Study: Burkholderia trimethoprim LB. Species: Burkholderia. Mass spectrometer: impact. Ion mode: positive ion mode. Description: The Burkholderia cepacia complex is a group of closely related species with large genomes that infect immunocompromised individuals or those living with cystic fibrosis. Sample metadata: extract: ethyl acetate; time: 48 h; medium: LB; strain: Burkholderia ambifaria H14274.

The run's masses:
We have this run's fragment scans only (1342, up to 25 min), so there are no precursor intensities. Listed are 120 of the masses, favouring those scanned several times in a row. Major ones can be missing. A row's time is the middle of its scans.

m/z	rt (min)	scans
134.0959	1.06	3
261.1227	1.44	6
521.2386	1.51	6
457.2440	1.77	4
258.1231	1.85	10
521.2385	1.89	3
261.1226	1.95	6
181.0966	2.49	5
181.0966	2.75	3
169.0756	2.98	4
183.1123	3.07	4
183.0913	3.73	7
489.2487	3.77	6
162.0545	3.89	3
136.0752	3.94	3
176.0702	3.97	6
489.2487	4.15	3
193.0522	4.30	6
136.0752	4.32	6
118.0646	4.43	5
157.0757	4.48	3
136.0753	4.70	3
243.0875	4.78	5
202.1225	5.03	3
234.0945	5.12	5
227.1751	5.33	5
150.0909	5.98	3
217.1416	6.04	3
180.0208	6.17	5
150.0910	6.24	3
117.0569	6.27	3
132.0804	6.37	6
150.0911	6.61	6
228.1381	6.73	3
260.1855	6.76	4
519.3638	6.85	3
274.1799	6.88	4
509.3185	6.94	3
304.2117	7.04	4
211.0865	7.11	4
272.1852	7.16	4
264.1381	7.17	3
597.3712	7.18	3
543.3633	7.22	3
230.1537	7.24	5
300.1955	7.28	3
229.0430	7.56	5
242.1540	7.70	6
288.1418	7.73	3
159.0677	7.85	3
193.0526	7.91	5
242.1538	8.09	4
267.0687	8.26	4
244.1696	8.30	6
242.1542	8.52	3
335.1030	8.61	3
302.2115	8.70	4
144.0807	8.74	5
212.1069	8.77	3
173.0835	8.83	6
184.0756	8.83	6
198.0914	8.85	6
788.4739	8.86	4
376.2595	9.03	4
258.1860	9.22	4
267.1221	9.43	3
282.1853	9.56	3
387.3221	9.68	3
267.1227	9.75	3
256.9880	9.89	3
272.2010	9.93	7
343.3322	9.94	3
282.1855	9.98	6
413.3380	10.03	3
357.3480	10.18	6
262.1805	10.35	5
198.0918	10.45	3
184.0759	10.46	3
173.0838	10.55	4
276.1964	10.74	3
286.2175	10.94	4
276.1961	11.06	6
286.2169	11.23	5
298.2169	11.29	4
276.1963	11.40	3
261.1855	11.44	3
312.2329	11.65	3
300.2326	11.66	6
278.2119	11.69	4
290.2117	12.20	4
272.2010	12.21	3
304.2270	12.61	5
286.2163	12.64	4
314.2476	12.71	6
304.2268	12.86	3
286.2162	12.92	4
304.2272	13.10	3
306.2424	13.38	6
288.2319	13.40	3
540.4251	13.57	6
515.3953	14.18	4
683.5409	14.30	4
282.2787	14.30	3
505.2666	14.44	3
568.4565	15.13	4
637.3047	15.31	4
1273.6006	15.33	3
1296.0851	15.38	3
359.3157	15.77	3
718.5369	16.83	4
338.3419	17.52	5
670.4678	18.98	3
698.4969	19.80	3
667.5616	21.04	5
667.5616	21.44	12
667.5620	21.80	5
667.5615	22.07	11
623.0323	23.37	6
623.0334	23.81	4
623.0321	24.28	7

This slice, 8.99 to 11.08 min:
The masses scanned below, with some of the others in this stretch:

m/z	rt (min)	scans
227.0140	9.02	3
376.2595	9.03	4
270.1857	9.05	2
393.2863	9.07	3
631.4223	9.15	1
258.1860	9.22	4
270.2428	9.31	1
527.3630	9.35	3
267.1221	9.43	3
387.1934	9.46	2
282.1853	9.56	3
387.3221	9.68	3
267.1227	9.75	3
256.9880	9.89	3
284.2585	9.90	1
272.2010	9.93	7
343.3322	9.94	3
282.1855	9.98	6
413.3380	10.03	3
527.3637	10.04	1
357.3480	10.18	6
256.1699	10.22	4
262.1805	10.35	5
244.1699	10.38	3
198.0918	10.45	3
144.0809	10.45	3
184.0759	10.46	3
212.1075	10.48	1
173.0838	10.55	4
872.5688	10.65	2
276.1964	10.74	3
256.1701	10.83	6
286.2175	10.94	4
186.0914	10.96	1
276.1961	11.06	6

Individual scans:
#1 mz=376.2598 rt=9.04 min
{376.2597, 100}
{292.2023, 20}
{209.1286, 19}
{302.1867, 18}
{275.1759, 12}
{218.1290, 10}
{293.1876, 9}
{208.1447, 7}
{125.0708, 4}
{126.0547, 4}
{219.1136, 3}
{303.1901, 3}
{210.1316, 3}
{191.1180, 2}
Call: Likely CC(C)(C)C(=O)Nc1cc(NC(=O)C(C)(C)C)cc(NC(=O)C(C)(C)C)c1 (C21H33N3O3, [M+H]+). Confidence 0.71. Class: Benzene and substituted derivatives.
Chance of each structure for C21H33N3O3 [M+H]+:
- CC(C)(C)C(=O)Nc1cc(NC(=O)C(C)(C)C)cc(NC(=O)C(C)(C)C)c1, p=71%
- something else, p=29%
Peak formulas, by exact mass:
- 376.2597 C21H34N3O3+ (precursor)
- 302.1867 C17H24N3O2+ loss of C4H10O
- 292.2023 C16H26N3O2+ (piece *Nc1cc(NC(=O)C(C)(C)C)cc(NC(=O)C(C)(C)C)c1)
- 275.1759 C16H23N2O2+ (piece *c1cc(NC(=O)C(C)(C)C)cc(NC(=O)C(C)(C)C)c1)
- 219.1136 C12H15N2O2+
- 218.1290 C12H16N3O+
- 209.1286 C11H17N2O2+
- 208.1447 C11H18N3O+
- 191.1180 C11H15N2O+
- 126.0547 C6H8NO2+
- 125.0708 C6H9N2O+

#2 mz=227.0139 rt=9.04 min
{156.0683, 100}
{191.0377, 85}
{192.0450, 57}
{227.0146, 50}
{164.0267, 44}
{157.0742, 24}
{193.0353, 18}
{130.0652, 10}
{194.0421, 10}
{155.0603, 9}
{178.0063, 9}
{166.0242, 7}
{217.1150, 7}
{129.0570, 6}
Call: Likely formula C10H8Cl2N2 ([M+H]+, ion C10H9Cl2N2+). Confidence 0.99.
Chance of each structure for C10H8Cl2N2 [M+H]+:
- aminopyrrolnitrin, Nc1c(Cl)cccc1-c1c[nH]cc1Cl, p=42%
- something else, p=58%
Peak formulas, by exact mass:
- 227.0146 C10H9Cl2N2+ (precursor)
- 192.0450 C10H9ClN2+•
- 191.0377 C10H8ClN2+ loss of HCl
- 164.0267 C9H7ClN+ loss of CH2ClN
- 130.0652 C9H8N+ loss of CHCl2N

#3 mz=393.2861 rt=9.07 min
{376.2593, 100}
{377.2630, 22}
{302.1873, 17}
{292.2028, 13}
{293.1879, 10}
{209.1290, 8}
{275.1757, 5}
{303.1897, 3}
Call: Tentatively CC(C)(C)C(=O)Nc1cc(NC(=O)C(C)(C)C)cc(NC(=O)C(C)(C)C)c1 (C21H33N3O3, [M+NH4]+). Confidence 0.51. Class: Benzene and substituted derivatives.
Chance of each structure for C21H33N3O3 [M+NH4]+:
- CC(C)(C)C(=O)Nc1cc(NC(=O)C(C)(C)C)cc(NC(=O)C(C)(C)C)c1, p=51%
- N-[3,5-bis(2-methylbutanoylamino)phenyl]-2-methylbutanamide, CCC(C)C(=O)Nc1cc(NC(=O)C(C)CC)cc(NC(=O)C(C)CC)c1, p=5%
- something else, p=44%
Peak formulas, by exact mass:
- 376.2593 C21H34N3O3+ loss of NH3
- 302.1873 C19H26O3+•
- 292.2028 C16H26N3O2+
- 275.1757 C16H23N2O2+
- 209.1290 C11H17N2O2+

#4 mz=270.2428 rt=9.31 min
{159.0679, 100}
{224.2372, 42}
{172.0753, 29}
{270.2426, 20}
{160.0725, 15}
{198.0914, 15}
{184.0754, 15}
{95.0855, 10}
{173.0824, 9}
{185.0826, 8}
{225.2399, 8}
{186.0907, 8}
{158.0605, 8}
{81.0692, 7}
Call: Likely formula C16H31NO2 ([M+H]+, ion C16H32NO2+).

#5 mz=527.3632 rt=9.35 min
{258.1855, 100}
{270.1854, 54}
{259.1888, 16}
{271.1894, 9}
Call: Tentative composition C35H47N2O2+. Confidence 0.73.
Peak formulas, by exact mass:
- 270.1854 C18H24NO+
- 258.1855 C17H24NO+

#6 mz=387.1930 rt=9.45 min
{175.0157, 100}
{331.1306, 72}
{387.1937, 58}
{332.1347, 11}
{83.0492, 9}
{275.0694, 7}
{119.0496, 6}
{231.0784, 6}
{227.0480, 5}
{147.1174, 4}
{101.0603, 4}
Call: Tentative composition C19H32O6P+. Confidence 0.66.
Chance of each structure for C19H31O6P [M+H]+:
- CC(C)(C)c1ccc(OP2(=O)OCC(CO)(CO)CO2)c(C(C)(C)C)c1 (in silico), p=18%
- something else, p=82%
Peak formulas, by exact mass:
- 387.1937 C19H32O6P+ (precursor)
- 331.1306 C15H24O6P+ loss of C4H8
- 275.0694 C11H16O6P+
- 231.0784 C10H16O4P+
- 175.0157 C6H8O4P+
- 147.1174 C11H15+
- 119.0496 C8H7O+
- 101.0603 C5H9O2+
- 83.0492 C5H7O+

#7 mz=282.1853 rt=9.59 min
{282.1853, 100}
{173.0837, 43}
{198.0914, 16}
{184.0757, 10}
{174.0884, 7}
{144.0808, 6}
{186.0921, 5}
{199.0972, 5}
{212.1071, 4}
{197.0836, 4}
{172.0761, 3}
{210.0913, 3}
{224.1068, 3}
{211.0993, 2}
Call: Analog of 2-(2-Heptenyl)-3-methyl-4-quinolinol (CCCCC=CCc1[nH]c2ccccc2c(=O)c1C); mass difference +26.0157, +C2H2. Ion C19H24NO+, neutral C19H23NO. Reads as C2H2 more (two carbons and a double bond).
Peak formulas, by exact mass:
- 282.1853 C19H24NO+ (precursor)
- 224.1068 C15H14NO+ loss of C4H10
- 212.1071 C14H14NO+ loss of C5H10
- 210.0913 C14H12NO+ loss of C5H12
- 198.0914 C13H12NO+ loss of C6H12
- 186.0921 C12H12NO+ loss of C7H12
- 184.0757 C12H10NO+ loss of C7H14
- 173.0837 C11H11NO+•
- 172.0761 C11H10NO+
- 144.0808 C10H10N+

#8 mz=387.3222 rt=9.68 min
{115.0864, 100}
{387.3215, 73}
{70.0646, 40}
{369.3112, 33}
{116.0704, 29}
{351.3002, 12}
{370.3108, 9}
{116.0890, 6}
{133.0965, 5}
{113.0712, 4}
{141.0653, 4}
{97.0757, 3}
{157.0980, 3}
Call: [M+H]+ of C21H42N2O4; probably 3-hydroxyhexadecanoyl ornithine, CCCCCCCCCCCCCC(O)CC(=O)NC(CCCN)C(=O)O or a near isomer. Confidence 0.71. Class: Carboxylic acids and derivatives.
Chance of each structure for C21H42N2O4 [M+H]+:
- 3-hydroxyhexadecanoyl ornithine, CCCCCCCCCCCCCC(O)CC(=O)NC(CCCN)C(=O)O, p=28%
- something else, p=72%
Peak formulas, by exact mass:
- 387.3215 C21H43N2O4+ (precursor)
- 369.3112 C21H41N2O3+ loss of H2O
- 351.3002 C21H39N2O2+ loss of 2 H2O
- 133.0965 C5H13N2O2+
- 116.0704 C5H10NO2+
- 115.0864 C5H11N2O+
- 70.0646 C4H8N+

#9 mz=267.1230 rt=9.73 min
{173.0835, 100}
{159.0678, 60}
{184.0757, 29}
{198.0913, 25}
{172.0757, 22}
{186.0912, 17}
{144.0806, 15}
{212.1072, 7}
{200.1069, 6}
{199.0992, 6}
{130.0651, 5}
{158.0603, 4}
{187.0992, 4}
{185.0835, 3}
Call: Likely calcium adduct ion: CaC8H23N2O5+. Confidence 0.66.

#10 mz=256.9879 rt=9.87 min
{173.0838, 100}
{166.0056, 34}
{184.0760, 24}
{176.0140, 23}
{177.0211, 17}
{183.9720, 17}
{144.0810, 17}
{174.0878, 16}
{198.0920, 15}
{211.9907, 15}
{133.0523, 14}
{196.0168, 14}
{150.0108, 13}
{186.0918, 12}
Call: Likely formula C10H6Cl2N2O2 ([M+H]+, ion C10H7Cl2N2O2+).

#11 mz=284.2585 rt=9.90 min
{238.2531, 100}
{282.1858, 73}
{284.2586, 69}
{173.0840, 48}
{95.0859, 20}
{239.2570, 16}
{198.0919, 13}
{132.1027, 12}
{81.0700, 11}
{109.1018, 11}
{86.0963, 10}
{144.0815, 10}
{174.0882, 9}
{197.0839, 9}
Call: Likely formula C17H33NO2 ([M+H]+, ion C17H34NO2+). Confidence 0.78.
Chance of each structure for C17H33NO2 [M+H]+:
- azacycloheptadecane-2-carboxylic acid, O=C(O)C1CCCCCCCCCCCCCCCN1, p=13%
- CCCCCCCCCCCC1CCCC(C(=O)O)N1 (in silico), p=6%
- something else, p=81%
Peak formulas, by exact mass:
- 284.2586 C17H34NO2+ (precursor)
- 238.2531 C16H32N+ loss of CH2O2
- 132.1027 C6H14NO2+
- 109.1018 C8H13+
- 95.0859 C7H11+
- 86.0963 C5H12N+
- 81.0700 C6H9+

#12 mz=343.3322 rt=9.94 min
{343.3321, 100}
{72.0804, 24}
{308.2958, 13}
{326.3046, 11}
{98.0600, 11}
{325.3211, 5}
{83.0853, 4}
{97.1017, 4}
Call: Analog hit: 3-hydroxylauroyl putrescine | CCCCCCCCCC(O)CC(=O)NCCCCN | [M+H]+ | delta +56.0626 | +C4H8. So [M+H]+ of C20H42N2O2. Most simply C4H8 more (longer chain), position undetermined. The formula is firmer than the structure.
Peak formulas, by exact mass:
- 343.3321 C20H43N2O2+ (precursor)
- 326.3046 C20H40NO2+ loss of NH3
- 325.3211 C20H41N2O+ loss of H2O
- 308.2958 C20H38NO+ loss of H2O + NH3
- 98.0600 C5H8NO+
- 97.1017 C7H13+
- 83.0853 C6H11+
- 72.0804 C4H10N+

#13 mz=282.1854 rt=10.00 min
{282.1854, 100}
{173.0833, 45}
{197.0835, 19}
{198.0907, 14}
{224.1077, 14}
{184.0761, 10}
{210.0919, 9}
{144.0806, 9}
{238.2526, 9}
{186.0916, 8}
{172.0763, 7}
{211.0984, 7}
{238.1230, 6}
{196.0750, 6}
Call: Likely formula C19H23NO ([M+H]+, ion C19H24NO+). Confidence 0.94. Class: Quinolines and derivatives.
Chance of each structure:
- CCCCC=CC=CCc1[nH]c2ccccc2c(=O)c1C as [M+H]+ (in silico), p=16%
- 1-hydroxy-3-methyl-2-[(E)-non-2-enyl]quinolin-4-one, CCCCCCC=CCc1c(C)c(=O)c2ccccc2n1O as [M+H-H2O]+, p=4%
- something else, p=80%
Peak formulas, by exact mass:
- 282.1854 C19H24NO+ (precursor)
- 238.1230 C16H16NO+ loss of C3H8
- 224.1077 C15H14NO+ loss of C4H10
- 211.0984 C14H13NO+•
- 210.0919 C14H12NO+ loss of C5H12
- 198.0907 C13H12NO+ loss of C6H12
- 197.0835 C13H11NO+•
- 196.0750 C13H10NO+ loss of C6H14
- 186.0916 C12H12NO+ loss of C7H12
- 184.0761 C12H10NO+ loss of C7H14
- 173.0833 C11H11NO+•
- 172.0763 C11H10NO+
- 144.0806 C10H10N+

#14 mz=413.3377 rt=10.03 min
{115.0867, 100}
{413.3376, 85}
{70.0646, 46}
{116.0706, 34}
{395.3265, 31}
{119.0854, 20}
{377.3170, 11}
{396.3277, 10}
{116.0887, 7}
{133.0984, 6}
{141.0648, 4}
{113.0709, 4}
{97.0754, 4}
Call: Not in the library, but it fragments like FA 16:1 amide of ornithine offset by +44.0262 = +C2H4O. Formula C23H44N2O4, [M+H]+. The link is tentative.
Peak formulas, by exact mass:
- 413.3376 C23H45N2O4+ (precursor)
- 395.3265 C23H43N2O3+ loss of H2O
- 377.3170 C23H41N2O2+ loss of 2 H2O
- 119.0854 C9H11+
- 116.0706 C5H10NO2+
- 115.0867 C5H11N2O+
- 97.0754 C5H9N2+
- 70.0646 C4H8N+

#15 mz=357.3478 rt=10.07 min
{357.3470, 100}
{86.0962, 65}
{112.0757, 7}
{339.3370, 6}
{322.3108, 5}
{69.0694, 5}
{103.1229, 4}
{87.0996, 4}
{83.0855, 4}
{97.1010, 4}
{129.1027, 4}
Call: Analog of 3-hydroxytetradecanoyl cadaverine (CCCCCCCCCCCC(O)CC(=O)NCCCCCN); mass difference +28.0313, +C2H4. That gives C21H44N2O2 ([M+H]+). Most simply C2H4 more (chain two carbons longer, or two methyls), position undetermined.
Peak formulas, by exact mass:
- 357.3470 C21H45N2O2+ (precursor)
- 322.3108 C21H40NO+ loss of H2O + NH3
- 129.1027 C6H13N2O+
- 112.0757 C6H10NO+
- 103.1229 C5H15N2+
- 97.1010 C7H13+
- 86.0962 C5H12N+
- 83.0855 C6H11+
- 69.0694 C5H9+

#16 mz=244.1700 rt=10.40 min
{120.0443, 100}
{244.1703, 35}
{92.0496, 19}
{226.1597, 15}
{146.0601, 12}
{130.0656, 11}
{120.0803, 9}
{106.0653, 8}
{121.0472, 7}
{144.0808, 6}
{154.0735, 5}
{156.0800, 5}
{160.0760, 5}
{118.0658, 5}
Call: Composition C16H22NO+; not identified further. Confidence 1.00.
Peak formulas, by exact mass:
- 244.1703 C16H22NO+ (precursor)
- 226.1597 C16H20N+ loss of H2O
- 160.0760 C10H10NO+ loss of C6H12
- 156.0800 C11H10N+ loss of C5H12O
- 146.0601 C9H8NO+ loss of C7H14
- 144.0808 C10H10N+
- 130.0656 C9H8N+
- 120.0803 C8H10N+
- 120.0443 C7H6NO+
- 118.0658 C8H8N+
- 106.0653 C7H8N+
- 92.0496 C6H6N+

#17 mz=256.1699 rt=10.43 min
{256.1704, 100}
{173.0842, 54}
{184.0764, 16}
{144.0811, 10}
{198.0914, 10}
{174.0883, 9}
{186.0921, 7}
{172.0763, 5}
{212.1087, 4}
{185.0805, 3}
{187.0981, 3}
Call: Composition C17H22NO+; not identified further. Confidence 1.00. Class: Quinolines and derivatives.
Peak formulas, by exact mass:
- 256.1704 C17H22NO+ (precursor)
- 198.0914 C13H12NO+ loss of C4H10
- 186.0921 C12H12NO+ loss of C5H10
- 184.0764 C12H10NO+ loss of C5H12
- 173.0842 C11H11NO+•
- 172.0763 C11H10NO+ loss of C6H12
- 144.0811 C10H10N+

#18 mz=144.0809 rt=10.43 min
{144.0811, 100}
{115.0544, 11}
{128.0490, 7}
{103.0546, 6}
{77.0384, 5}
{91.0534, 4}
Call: Composition C10H10N+; not identified further. Confidence 1.00. Class: Quinolines and derivatives.
Peak formulas, by exact mass:
- 144.0811 C10H10N+ (precursor)
- 128.0490 C9H6N+ loss of CH4
- 115.0544 C9H7+ loss of CH3N
- 103.0546 C8H7+ loss of C2H3N
- 91.0534 C7H7+ loss of C3H3N
- 77.0384 C6H5+ loss of C4H5N

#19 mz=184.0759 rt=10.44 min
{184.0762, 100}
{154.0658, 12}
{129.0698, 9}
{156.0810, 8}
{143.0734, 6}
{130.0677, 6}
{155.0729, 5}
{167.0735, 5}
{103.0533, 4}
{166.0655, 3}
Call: Composition C12H10NO+; not identified further. Confidence 1.00.
Peak formulas, by exact mass:
- 184.0762 C12H10NO+ (precursor)
- 167.0735 C12H9N+•
- 166.0655 C12H8N+ loss of H2O
- 156.0810 C11H10N+ loss of CO
- 155.0729 C11H9N+•
- 154.0658 C11H8N+ loss of CH2O
- 143.0734 C10H9N+•
- 129.0698 C10H9+ loss of C2HNO
- 103.0533 C8H7+ loss of C4H3NO

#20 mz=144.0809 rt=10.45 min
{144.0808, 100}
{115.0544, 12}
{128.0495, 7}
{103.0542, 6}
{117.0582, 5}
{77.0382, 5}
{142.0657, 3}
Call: Composition C10H10N+; not identified further. Confidence 1.00.
Peak formulas, by exact mass:
- 144.0808 C10H10N+ (precursor)
- 128.0495 C9H6N+ loss of CH4
- 117.0582 C8H7N+•
- 115.0544 C9H7+ loss of CH3N
- 103.0542 C8H7+ loss of C2H3N
- 77.0382 C6H5+ loss of C4H5N

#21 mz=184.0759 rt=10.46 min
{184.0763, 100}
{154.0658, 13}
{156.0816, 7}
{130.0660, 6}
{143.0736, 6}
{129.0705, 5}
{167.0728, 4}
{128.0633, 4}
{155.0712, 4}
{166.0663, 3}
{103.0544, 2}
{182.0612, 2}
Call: Composition C12H10NO+; not identified further. Confidence 1.00.
Peak formulas, by exact mass:
- 184.0763 C12H10NO+ (precursor)
- 167.0728 C12H9N+•
- 156.0816 C11H10N+ loss of CO
- 154.0658 C11H8N+ loss of CH2O
- 143.0736 C10H9N+•
- 130.0660 C9H8N+ loss of C3H2O
- 129.0705 C10H9+ loss of C2HNO
- 103.0544 C8H7+ loss of C4H3NO

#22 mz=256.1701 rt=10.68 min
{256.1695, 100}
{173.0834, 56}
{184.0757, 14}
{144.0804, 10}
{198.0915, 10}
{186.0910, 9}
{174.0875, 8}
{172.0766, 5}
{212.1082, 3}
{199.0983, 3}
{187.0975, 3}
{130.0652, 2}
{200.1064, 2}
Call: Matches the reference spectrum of 2-(2-Heptenyl)-3-methyl-4-quinolinol. Formula C17H21NO, ion [M+H]+, structure CCCCC=CCc1[nH]c2ccccc2c(=O)c1C. Class: Quinolines and derivatives.
Peak formulas, by exact mass:
- 256.1695 C17H22NO+ (precursor)
- 200.1064 C13H14NO+ (piece *C=CCc1[nH]c2ccccc2c(=O)c1C)
- 198.0915 C13H12NO+ (piece *C=CCc1[nH]c2ccccc2c(=O)c1C)
- 186.0910 C12H12NO+ loss of C5H10
- 184.0757 C12H10NO+ loss of C5H12
- 173.0834 C11H11NO+•
- 172.0766 C11H10NO+ (piece *Cc1[nH]c2ccccc2c(=O)c1C)
- 144.0804 C10H10N+
- 130.0652 C9H8N+

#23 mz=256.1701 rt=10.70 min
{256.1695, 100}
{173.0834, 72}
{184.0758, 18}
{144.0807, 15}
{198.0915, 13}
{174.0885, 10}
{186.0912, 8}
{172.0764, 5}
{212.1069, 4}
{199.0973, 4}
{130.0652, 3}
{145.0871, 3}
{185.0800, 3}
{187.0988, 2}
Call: 2-(2-Heptenyl)-3-methyl-4-quinolinol, C17H21NO, [M+H]+, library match (level 2). SMILES CCCCC=CCc1[nH]c2ccccc2c(=O)c1C. Compound class: Organoheterocyclic compounds / Quinolines and derivatives.
Peak formulas, by exact mass:
- 256.1695 C17H22NO+ (precursor)
- 212.1069 C14H14NO+ loss of C3H8
- 198.0915 C13H12NO+ (piece *C=CCc1[nH]c2ccccc2c(=O)c1C)
- 186.0912 C12H12NO+ loss of C5H10
- 184.0758 C12H10NO+ loss of C5H12
- 173.0834 C11H11NO+•
- 172.0764 C11H10NO+ (piece *Cc1[nH]c2ccccc2c(=O)c1C)
- 144.0807 C10H10N+
- 130.0652 C9H8N+

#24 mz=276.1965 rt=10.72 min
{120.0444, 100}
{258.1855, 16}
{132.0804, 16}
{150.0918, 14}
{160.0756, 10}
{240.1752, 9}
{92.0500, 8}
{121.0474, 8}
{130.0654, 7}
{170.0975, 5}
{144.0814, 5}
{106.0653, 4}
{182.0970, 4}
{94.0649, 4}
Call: Likely formula C17H25NO2 ([M+H]+, ion C17H26NO2+). Confidence 0.97.
Peak formulas, by exact mass:
- 258.1855 C17H24NO+ loss of H2O
- 240.1752 C17H22N+ loss of 2 H2O
- 160.0756 C10H10NO+
- 150.0918 C9H12NO+
- 144.0814 C10H10N+
- 132.0804 C9H10N+
- 130.0654 C9H8N+
- 120.0444 C7H6NO+
- 106.0653 C7H8N+
- 92.0500 C6H6N+

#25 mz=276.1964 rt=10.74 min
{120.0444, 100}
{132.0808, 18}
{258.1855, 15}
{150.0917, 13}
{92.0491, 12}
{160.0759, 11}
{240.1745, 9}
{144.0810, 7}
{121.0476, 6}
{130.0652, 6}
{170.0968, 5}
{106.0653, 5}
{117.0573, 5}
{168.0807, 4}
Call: Likely formula C17H25NO2 ([M+H]+, ion C17H26NO2+). Confidence 0.97.
Peak formulas, by exact mass:
- 258.1855 C17H24NO+ loss of H2O
- 240.1745 C17H22N+ loss of 2 H2O
- 160.0759 C10H10NO+
- 150.0917 C9H12NO+
- 144.0810 C10H10N+
- 132.0808 C9H10N+
- 130.0652 C9H8N+
- 120.0444 C7H6NO+
- 106.0653 C7H8N+
- 92.0491 C6H6N+

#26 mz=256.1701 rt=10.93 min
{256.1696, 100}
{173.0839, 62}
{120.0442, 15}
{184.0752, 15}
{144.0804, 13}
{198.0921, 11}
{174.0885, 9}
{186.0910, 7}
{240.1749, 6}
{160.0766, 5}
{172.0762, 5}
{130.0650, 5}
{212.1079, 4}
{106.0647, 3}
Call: Formula C17H21NO, ion [M+H]+. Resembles 2-(2-Heptenyl)-3-methyl-4-quinolinol (CCCCC=CCc1[nH]c2ccccc2c(=O)c1C) but not peak for peak; possibly an isomer. Belongs to Organoheterocyclic compounds > Quinolines and derivatives.
Peak formulas, by exact mass:
- 256.1696 C17H22NO+ (precursor)
- 212.1079 C14H14NO+ loss of C3H8
- 198.0921 C13H12NO+ loss of C4H10
- 186.0910 C12H12NO+ loss of C5H10
- 184.0752 C12H10NO+ loss of C5H12
- 173.0839 C11H11NO+•
- 172.0762 C11H10NO+ loss of C6H12
- 144.0804 C10H10N+
- 130.0650 C9H8N+

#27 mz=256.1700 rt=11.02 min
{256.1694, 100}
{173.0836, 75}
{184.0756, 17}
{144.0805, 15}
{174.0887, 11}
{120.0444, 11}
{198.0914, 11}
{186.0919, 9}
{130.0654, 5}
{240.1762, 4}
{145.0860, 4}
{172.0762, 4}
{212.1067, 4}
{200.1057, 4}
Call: Putatively 2-(2-Heptenyl)-3-methyl-4-quinolinol (C17H21NO, [M+H]+): CCCCC=CCc1[nH]c2ccccc2c(=O)c1C. (Quinolines and derivatives).
Peak formulas, by exact mass:
- 256.1694 C17H22NO+ (precursor)
- 212.1067 C14H14NO+ loss of C3H8
- 200.1057 C13H14NO+ (piece *C=CCc1[nH]c2ccccc2c(=O)c1C)
- 198.0914 C13H12NO+ (piece *C=CCc1[nH]c2ccccc2c(=O)c1C)
- 186.0919 C12H12NO+ loss of C5H10
- 184.0756 C12H10NO+ loss of C5H12
- 173.0836 C11H11NO+•
- 172.0762 C11H10NO+ (piece *Cc1[nH]c2ccccc2c(=O)c1C)
- 144.0805 C10H10N+
- 130.0654 C9H8N+

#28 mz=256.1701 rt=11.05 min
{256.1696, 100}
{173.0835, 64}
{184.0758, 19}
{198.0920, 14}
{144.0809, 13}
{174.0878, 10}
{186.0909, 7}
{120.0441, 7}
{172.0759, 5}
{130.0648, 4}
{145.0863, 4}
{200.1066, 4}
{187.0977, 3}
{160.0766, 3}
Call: Composition C17H22NO+; not identified further. Confidence 1.00. Class: Quinolines and derivatives.
Peak formulas, by exact mass:
- 256.1696 C17H22NO+ (precursor)
- 200.1066 C13H14NO+ loss of C4H8
- 198.0920 C13H12NO+ loss of C4H10
- 186.0909 C12H12NO+ loss of C5H10
- 184.0758 C12H10NO+ loss of C5H12
- 173.0835 C11H11NO+•
- 172.0759 C11H10NO+ loss of C6H12
- 144.0809 C10H10N+
- 130.0648 C9H8N+
- 120.0441 C7H6NO+

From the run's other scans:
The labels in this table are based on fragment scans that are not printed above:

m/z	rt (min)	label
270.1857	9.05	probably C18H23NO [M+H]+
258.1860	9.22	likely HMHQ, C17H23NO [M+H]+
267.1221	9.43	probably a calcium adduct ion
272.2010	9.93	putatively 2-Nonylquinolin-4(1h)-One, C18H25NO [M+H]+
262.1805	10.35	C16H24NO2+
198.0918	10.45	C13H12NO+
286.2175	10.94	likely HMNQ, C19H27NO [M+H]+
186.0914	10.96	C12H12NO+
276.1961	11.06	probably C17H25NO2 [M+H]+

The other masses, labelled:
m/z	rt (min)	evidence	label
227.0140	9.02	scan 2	probably C10H8Cl2N2 [M+H]+
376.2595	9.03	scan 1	likely CC(C)(C)C(=O)Nc1cc(NC(=O)C(C)(C)C)cc(NC(=O)C(C)(C)C)c1, C21H33N3O3 [M+H]+, usually a lab contaminant
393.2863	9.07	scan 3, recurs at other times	tentatively CC(C)(C)C(=O)Nc1cc(NC(=O)C(C)(C)C)cc(NC(=O)C(C)(C)C)c1, C21H33N3O3 [M+NH4]+, usually a lab contaminant (perhaps background, or a peak's tail)
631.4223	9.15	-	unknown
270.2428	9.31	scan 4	probably C16H31NO2 [M+H]+
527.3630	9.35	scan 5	tentatively C35H47N2O2+
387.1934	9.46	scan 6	tentatively C19H32O6P+
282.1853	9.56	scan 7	C19H24NO+
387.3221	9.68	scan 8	likely 3-hydroxyhexadecanoyl ornithine or an isomer, C21H42N2O4 [M+H]+
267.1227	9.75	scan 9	probably a calcium adduct ion
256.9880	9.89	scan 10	probably C10H6Cl2N2O2 [M+H]+
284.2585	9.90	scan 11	probably C17H33NO2 [M+H]+
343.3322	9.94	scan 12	probably C20H42N2O2 [M+H]+
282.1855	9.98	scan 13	probably C19H23NO [M+H]+
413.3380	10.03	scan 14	probably C23H44N2O4 [M+H]+
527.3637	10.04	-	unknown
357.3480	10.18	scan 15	probably C21H44N2O2 [M+H]+
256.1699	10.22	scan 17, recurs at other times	C17H22NO+ (perhaps background, or a peak's tail)
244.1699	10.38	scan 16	C16H22NO+
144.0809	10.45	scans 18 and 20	C10H10N+
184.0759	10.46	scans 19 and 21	C12H10NO+
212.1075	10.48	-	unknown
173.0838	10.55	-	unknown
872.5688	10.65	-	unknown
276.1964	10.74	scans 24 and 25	probably C17H25NO2 [M+H]+
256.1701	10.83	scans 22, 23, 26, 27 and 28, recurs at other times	putatively 2-(2-Heptenyl)-3-methyl-4-quinolinol, C17H21NO [M+H]+ (perhaps background, or a peak's tail)